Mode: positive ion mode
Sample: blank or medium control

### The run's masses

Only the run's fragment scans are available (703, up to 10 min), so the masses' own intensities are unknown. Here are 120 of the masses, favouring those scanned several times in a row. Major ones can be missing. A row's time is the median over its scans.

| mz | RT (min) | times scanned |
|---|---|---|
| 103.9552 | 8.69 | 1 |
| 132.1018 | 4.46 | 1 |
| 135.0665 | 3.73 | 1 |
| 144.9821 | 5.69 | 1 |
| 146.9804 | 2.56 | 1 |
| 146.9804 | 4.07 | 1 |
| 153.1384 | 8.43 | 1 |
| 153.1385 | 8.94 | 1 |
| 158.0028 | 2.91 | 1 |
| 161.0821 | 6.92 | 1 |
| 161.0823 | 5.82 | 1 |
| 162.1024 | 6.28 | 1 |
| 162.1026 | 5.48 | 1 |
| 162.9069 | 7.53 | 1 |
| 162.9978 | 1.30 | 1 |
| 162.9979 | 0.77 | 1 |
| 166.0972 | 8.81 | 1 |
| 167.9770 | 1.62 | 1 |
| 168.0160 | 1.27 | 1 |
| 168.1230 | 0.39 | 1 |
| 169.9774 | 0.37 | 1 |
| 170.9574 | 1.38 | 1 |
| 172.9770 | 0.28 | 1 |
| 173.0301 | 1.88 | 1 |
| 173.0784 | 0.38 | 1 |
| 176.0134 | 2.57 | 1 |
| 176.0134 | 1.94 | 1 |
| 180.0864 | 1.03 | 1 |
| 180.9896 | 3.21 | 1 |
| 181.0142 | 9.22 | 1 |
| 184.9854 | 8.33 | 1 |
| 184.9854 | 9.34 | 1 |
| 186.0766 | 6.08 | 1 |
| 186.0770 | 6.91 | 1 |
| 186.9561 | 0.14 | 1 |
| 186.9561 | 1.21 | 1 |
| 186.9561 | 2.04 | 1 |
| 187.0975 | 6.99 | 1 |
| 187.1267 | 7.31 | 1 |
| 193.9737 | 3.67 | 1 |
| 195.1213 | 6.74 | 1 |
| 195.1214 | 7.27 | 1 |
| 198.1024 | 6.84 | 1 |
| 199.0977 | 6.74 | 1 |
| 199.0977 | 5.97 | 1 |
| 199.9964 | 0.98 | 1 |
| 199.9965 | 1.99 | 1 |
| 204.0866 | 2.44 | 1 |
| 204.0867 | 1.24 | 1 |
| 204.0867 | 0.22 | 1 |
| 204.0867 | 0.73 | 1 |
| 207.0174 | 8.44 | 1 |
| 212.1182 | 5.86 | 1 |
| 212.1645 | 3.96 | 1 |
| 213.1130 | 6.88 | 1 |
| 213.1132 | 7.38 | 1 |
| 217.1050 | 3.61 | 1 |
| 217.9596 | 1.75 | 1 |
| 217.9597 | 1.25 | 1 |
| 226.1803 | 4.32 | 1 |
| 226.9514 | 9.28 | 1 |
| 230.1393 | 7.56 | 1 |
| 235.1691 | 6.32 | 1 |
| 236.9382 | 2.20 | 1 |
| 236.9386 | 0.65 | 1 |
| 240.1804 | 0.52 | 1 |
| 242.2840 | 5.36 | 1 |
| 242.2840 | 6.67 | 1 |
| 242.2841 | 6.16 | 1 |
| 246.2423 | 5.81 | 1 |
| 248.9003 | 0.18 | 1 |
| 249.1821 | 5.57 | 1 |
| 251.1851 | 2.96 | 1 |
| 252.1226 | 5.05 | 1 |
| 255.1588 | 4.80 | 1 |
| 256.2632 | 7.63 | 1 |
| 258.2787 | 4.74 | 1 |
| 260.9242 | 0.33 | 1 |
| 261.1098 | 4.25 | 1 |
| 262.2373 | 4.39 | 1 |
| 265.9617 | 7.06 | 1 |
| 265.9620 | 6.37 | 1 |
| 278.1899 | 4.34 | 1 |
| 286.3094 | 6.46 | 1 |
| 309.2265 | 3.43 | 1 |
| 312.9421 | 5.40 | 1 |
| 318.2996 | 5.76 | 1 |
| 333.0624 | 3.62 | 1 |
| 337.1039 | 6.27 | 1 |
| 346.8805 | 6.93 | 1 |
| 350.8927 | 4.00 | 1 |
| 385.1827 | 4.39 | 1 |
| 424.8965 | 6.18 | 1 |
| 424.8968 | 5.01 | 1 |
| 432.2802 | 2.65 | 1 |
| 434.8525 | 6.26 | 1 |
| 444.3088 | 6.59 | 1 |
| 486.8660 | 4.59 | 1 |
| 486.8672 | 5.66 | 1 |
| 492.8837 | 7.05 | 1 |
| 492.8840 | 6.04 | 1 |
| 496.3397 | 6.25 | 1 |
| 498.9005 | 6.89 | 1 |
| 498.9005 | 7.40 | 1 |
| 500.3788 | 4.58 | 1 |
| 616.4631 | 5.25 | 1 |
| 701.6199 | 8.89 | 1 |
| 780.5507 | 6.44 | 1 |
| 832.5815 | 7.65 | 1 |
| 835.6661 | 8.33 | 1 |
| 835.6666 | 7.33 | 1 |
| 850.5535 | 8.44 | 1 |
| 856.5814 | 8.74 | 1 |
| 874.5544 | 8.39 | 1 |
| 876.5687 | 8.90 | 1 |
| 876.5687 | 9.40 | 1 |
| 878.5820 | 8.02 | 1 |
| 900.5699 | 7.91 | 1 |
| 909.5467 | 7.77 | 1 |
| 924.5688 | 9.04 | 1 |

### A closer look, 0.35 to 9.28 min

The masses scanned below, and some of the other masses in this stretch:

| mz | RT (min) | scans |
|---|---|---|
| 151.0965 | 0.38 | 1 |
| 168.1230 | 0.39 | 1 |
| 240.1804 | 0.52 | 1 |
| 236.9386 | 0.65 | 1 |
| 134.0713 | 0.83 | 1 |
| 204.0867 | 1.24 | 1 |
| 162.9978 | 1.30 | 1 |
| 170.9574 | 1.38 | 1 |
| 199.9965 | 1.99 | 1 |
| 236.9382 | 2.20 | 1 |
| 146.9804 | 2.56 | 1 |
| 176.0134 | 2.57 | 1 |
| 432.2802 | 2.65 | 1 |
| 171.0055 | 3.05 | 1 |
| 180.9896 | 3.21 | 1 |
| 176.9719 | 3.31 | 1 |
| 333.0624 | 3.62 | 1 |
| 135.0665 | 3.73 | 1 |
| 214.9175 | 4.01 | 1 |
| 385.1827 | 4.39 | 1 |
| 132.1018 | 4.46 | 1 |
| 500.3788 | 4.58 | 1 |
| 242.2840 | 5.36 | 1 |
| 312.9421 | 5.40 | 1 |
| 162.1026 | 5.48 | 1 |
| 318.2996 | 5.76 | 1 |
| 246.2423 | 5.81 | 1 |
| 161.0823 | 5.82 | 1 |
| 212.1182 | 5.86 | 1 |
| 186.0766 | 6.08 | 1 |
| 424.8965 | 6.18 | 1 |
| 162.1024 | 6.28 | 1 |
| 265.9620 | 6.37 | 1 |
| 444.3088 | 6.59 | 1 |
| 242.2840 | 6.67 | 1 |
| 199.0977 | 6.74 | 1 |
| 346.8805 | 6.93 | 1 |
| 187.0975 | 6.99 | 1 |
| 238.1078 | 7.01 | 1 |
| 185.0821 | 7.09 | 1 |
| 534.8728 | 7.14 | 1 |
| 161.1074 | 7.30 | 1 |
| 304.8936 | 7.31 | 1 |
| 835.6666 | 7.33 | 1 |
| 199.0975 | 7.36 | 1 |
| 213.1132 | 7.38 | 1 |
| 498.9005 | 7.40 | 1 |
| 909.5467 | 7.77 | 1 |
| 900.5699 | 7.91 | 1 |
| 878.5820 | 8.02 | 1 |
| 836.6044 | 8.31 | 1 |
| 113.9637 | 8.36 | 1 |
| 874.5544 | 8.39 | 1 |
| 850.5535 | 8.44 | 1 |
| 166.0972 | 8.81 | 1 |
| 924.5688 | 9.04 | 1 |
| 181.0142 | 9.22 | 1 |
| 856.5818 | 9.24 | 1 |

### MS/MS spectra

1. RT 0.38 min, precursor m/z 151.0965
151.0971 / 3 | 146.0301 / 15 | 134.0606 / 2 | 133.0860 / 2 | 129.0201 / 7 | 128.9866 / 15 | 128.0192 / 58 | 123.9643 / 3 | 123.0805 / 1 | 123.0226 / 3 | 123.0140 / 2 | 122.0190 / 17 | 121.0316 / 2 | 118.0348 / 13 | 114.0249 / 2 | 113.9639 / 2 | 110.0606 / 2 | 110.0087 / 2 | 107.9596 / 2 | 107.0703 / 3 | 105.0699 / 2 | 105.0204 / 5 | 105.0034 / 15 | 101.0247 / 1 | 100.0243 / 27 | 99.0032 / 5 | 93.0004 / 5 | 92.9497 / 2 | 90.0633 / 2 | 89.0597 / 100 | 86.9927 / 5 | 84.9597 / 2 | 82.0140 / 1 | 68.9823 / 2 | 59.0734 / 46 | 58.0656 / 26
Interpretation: Tentatively Triethylene glycol, OCCOCCOCCO (C6H14O4, [M+H]+). Much of the strong signal is not assigned to this ion.

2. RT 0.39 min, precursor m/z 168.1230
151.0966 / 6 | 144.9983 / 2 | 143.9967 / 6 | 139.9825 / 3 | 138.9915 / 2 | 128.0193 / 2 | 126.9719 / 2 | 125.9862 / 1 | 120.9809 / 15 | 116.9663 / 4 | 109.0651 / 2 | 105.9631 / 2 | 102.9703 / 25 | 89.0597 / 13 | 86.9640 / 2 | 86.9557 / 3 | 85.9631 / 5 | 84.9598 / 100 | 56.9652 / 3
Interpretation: Comes out with scan 1, and the two masses fit one molecule, C6H14O4, as [M+H]+ there and [M+NH4]+ here. So this ion is probably C6H18NO4+.

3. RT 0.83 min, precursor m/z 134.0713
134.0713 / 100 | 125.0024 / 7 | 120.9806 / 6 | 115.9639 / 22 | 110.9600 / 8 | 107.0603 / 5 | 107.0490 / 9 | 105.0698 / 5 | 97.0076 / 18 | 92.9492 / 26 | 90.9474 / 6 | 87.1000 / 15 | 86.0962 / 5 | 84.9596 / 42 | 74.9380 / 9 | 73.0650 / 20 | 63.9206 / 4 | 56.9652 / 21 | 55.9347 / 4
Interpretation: Best ion formula, uncertain: C7H8N3+. This spectrum alone may not be enough to confirm it. Much of the strong signal is not assigned to this ion.

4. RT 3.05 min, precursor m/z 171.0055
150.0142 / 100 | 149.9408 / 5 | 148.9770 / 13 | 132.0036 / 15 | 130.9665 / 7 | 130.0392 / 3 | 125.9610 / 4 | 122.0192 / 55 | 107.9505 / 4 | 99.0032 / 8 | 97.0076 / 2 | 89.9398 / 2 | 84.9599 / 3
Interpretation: Likely inorganic or metal-containing ion. This scan alone may not settle the call.

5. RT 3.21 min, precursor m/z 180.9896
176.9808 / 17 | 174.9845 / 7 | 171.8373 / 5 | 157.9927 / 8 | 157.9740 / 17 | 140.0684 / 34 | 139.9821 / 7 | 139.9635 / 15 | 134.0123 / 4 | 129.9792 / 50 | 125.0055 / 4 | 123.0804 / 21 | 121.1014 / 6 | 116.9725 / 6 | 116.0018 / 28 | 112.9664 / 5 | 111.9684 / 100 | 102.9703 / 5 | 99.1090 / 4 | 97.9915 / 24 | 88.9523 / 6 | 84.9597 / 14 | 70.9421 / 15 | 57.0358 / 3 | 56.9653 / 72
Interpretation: Likely inorganic or metal-containing ion.

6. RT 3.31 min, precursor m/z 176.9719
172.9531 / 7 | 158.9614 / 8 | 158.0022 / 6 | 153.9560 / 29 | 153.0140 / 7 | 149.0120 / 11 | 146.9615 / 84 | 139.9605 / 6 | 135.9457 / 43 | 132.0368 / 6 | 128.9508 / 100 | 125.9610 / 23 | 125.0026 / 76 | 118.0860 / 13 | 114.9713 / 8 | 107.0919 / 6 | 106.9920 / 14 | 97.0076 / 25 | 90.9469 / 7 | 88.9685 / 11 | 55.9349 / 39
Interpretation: Likely inorganic or metal-containing ion.

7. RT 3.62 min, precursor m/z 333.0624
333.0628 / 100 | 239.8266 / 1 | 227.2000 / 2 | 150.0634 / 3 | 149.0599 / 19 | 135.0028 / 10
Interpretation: [M+Na]+ of C12H14N4O4S, probably Sulfadimethoxine, COc1cc(NS(=O)(=O)c2ccc(N)cc2)nc(OC)n1. Likely class: Benzene and substituted derivatives. This ion alone may not settle the call.
Fragment ions:
333.0628: C12H14N4NaO4S+ (precursor)
149.0599: C9H9O2+ (C3H5N4NaO2S lost)

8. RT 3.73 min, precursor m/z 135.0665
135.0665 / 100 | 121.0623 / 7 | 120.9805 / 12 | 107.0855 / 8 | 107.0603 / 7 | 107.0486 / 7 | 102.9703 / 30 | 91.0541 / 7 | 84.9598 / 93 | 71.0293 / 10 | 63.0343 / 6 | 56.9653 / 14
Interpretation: Best ion formula, uncertain: C6H7N4+. This spectrum alone may not be enough to confirm it.

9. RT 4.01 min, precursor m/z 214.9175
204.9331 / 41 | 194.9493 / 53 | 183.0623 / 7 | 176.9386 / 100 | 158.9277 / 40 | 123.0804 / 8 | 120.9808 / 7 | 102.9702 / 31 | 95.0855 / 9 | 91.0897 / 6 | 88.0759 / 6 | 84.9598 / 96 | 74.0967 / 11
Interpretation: Likely inorganic or metal-containing ion.

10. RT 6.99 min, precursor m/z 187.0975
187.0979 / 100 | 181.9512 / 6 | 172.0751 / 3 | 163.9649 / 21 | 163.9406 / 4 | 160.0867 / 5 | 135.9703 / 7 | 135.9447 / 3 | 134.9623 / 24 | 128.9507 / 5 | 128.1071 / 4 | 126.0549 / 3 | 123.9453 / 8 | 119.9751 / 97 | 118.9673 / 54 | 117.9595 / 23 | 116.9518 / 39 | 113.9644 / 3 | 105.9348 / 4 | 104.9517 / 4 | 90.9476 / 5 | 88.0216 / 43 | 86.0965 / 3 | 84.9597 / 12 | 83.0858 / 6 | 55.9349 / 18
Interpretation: Likely inorganic or metal-containing ion.

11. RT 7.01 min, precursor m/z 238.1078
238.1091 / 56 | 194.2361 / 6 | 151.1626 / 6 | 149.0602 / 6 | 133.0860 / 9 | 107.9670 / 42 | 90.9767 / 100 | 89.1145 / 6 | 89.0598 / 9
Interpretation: Formula: undetermined. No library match.

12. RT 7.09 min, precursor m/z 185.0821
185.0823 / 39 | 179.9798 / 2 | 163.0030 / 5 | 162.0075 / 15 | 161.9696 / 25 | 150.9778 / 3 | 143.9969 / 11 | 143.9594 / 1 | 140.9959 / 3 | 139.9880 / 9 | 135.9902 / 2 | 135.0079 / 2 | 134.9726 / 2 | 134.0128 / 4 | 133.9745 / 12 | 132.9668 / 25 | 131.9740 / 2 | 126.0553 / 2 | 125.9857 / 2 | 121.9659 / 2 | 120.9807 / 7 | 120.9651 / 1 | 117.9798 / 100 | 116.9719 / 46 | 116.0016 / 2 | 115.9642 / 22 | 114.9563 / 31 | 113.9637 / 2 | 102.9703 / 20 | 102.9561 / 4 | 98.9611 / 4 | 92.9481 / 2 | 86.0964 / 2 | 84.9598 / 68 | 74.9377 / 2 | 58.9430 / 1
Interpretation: Likely inorganic or metal-containing ion.

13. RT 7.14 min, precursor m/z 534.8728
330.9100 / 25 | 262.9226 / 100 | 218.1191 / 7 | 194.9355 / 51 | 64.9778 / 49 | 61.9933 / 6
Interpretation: Likely inorganic or metal-containing ion.

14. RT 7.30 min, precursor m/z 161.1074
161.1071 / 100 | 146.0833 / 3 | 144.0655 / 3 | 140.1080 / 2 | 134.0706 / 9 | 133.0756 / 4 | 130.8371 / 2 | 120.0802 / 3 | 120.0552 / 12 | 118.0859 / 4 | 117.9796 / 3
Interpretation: Precursor loses C2H4 to 133.0756. Formula: undetermined. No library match.

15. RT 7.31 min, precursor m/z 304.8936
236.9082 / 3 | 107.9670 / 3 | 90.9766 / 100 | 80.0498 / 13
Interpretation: Likely inorganic or metal-containing ion.

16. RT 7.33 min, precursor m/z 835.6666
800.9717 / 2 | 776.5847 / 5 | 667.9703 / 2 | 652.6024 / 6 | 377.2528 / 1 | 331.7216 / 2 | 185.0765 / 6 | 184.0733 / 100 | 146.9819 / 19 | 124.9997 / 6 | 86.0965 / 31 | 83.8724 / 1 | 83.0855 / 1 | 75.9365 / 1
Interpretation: Best ion formula, uncertain: C47H93N2NaO6P+.
Fragment ions:
146.9819: C2H5NaO4P+
86.0965: C5H12N+

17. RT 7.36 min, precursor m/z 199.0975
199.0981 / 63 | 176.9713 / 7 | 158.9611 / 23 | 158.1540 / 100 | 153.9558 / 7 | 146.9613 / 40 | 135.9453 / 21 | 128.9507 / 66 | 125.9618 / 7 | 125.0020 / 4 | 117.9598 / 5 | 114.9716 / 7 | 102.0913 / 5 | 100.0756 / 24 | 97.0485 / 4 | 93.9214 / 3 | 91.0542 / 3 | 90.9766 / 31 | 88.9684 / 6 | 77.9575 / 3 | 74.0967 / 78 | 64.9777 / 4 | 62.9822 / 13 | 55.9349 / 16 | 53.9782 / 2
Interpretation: Formula: undetermined. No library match.

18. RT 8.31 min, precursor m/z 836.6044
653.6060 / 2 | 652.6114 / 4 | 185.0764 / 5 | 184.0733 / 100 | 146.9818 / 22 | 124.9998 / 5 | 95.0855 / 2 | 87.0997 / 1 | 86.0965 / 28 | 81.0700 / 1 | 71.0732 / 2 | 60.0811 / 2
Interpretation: Likely the lipid PC 40:6 (C48H84NO8P, [M+H]+). The selected precursor is its M+2 isotope peak.

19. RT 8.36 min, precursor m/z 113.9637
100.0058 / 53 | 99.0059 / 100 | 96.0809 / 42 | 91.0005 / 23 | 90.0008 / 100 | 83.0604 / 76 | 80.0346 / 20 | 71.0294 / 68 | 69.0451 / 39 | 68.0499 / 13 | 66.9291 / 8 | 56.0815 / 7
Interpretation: Probably not a sample metabolite as such: iron adduct ion, FeC2H4NO+. This scan alone may not settle the call.

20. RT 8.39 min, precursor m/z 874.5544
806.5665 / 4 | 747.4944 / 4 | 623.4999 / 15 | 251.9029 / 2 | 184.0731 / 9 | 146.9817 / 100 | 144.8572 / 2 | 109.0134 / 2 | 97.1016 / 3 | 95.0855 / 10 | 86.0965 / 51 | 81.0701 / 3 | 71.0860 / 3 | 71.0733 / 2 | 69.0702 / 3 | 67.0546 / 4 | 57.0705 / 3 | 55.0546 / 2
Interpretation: Formula: undetermined. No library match.

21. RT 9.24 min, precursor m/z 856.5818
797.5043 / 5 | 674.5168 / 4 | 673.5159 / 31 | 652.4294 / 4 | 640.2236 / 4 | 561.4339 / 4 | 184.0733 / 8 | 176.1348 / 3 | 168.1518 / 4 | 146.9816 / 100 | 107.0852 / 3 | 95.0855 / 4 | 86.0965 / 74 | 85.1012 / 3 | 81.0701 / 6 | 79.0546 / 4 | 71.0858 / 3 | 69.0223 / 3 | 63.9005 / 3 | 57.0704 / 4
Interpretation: Likely the lipid PC 40:6 (C48H84NO8P, [M+Na]+).
Fragment ions:
146.9816: C2H5NaO4P+
95.0855: C7H11+
86.0965: C5H12N+
81.0701: C6H9+
57.0704: C4H9+

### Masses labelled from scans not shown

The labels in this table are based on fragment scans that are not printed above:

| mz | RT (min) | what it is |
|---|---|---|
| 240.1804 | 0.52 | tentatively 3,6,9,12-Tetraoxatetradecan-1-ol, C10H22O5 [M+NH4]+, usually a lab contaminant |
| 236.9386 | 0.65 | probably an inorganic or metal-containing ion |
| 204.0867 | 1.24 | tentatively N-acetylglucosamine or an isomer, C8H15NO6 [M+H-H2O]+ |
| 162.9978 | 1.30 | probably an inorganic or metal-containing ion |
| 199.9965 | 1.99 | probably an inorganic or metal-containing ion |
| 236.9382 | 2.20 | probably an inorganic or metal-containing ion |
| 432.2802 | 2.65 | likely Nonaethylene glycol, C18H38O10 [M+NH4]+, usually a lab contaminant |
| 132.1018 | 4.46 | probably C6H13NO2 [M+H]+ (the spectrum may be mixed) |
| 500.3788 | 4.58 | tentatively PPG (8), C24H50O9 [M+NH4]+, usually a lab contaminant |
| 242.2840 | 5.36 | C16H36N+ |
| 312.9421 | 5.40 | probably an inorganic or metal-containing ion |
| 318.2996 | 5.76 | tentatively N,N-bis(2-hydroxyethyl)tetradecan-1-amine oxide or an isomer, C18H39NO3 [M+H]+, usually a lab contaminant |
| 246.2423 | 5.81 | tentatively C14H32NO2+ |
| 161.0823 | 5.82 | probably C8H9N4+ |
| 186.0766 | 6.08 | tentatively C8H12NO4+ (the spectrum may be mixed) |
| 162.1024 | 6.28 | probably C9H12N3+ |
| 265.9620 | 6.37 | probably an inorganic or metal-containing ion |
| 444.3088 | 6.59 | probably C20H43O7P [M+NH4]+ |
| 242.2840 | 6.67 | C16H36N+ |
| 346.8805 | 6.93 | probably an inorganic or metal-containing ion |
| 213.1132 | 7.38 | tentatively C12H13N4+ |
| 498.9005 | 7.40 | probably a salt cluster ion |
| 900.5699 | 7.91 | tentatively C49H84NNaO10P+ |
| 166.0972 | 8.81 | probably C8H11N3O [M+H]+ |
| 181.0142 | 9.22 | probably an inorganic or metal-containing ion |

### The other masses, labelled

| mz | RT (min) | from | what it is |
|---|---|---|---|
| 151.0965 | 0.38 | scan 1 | tentatively Triethylene glycol, C6H14O4 [M+H]+ (the spectrum may be mixed), usually a lab contaminant |
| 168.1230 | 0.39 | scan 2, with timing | probably [M+NH4]+ of the molecule that gives 151.0965 (tentatively Triethylene glycol), usually a lab contaminant |
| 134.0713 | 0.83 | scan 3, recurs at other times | tentatively C7H8N3+ (the spectrum may be mixed) (perhaps background, or a peak's tail) |
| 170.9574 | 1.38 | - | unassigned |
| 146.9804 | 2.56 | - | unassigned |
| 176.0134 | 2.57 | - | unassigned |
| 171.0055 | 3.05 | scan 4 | probably an inorganic or metal-containing ion |
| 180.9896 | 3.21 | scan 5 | probably an inorganic or metal-containing ion |
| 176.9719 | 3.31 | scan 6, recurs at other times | probably an inorganic or metal-containing ion (perhaps background, or a peak's tail) |
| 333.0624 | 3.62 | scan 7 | likely Sulfadimethoxine, C12H14N4O4S [M+Na]+, often an added standard |
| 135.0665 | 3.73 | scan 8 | tentatively C6H7N4+ |
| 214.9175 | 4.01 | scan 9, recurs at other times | probably an inorganic or metal-containing ion (perhaps background, or a peak's tail) |
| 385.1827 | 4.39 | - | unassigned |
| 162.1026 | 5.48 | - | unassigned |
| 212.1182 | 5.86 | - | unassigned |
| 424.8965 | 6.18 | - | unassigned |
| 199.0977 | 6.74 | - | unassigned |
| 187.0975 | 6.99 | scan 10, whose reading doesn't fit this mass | unassigned |
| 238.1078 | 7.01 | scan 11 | unassigned |
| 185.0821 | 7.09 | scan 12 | probably an inorganic or metal-containing ion |
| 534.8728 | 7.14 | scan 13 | probably an inorganic or metal-containing ion |
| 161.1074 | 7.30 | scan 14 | unassigned |
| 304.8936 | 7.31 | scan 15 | probably an inorganic or metal-containing ion |
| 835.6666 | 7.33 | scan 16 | tentatively C47H93N2NaO6P+ |
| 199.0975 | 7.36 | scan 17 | unassigned |
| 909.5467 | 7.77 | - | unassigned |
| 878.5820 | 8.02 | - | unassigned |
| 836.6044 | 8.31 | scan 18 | perhaps an isotope peak of C48H85NO8P+ |
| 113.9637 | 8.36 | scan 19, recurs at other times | probably an iron adduct ion (perhaps background, or a peak's tail) |
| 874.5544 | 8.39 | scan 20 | unassigned |
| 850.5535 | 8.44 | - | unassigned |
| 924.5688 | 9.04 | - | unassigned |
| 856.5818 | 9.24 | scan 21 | likely PC 40:6, C48H84NO8P [M+Na]+ |

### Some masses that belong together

- At 0.38 min, 2 masses probably come from one molecule, tentatively Triethylene glycol (C6H14O4), usually a lab contaminant: 151.0965 [M+H]+ and 168.1230 [M+NH4]+.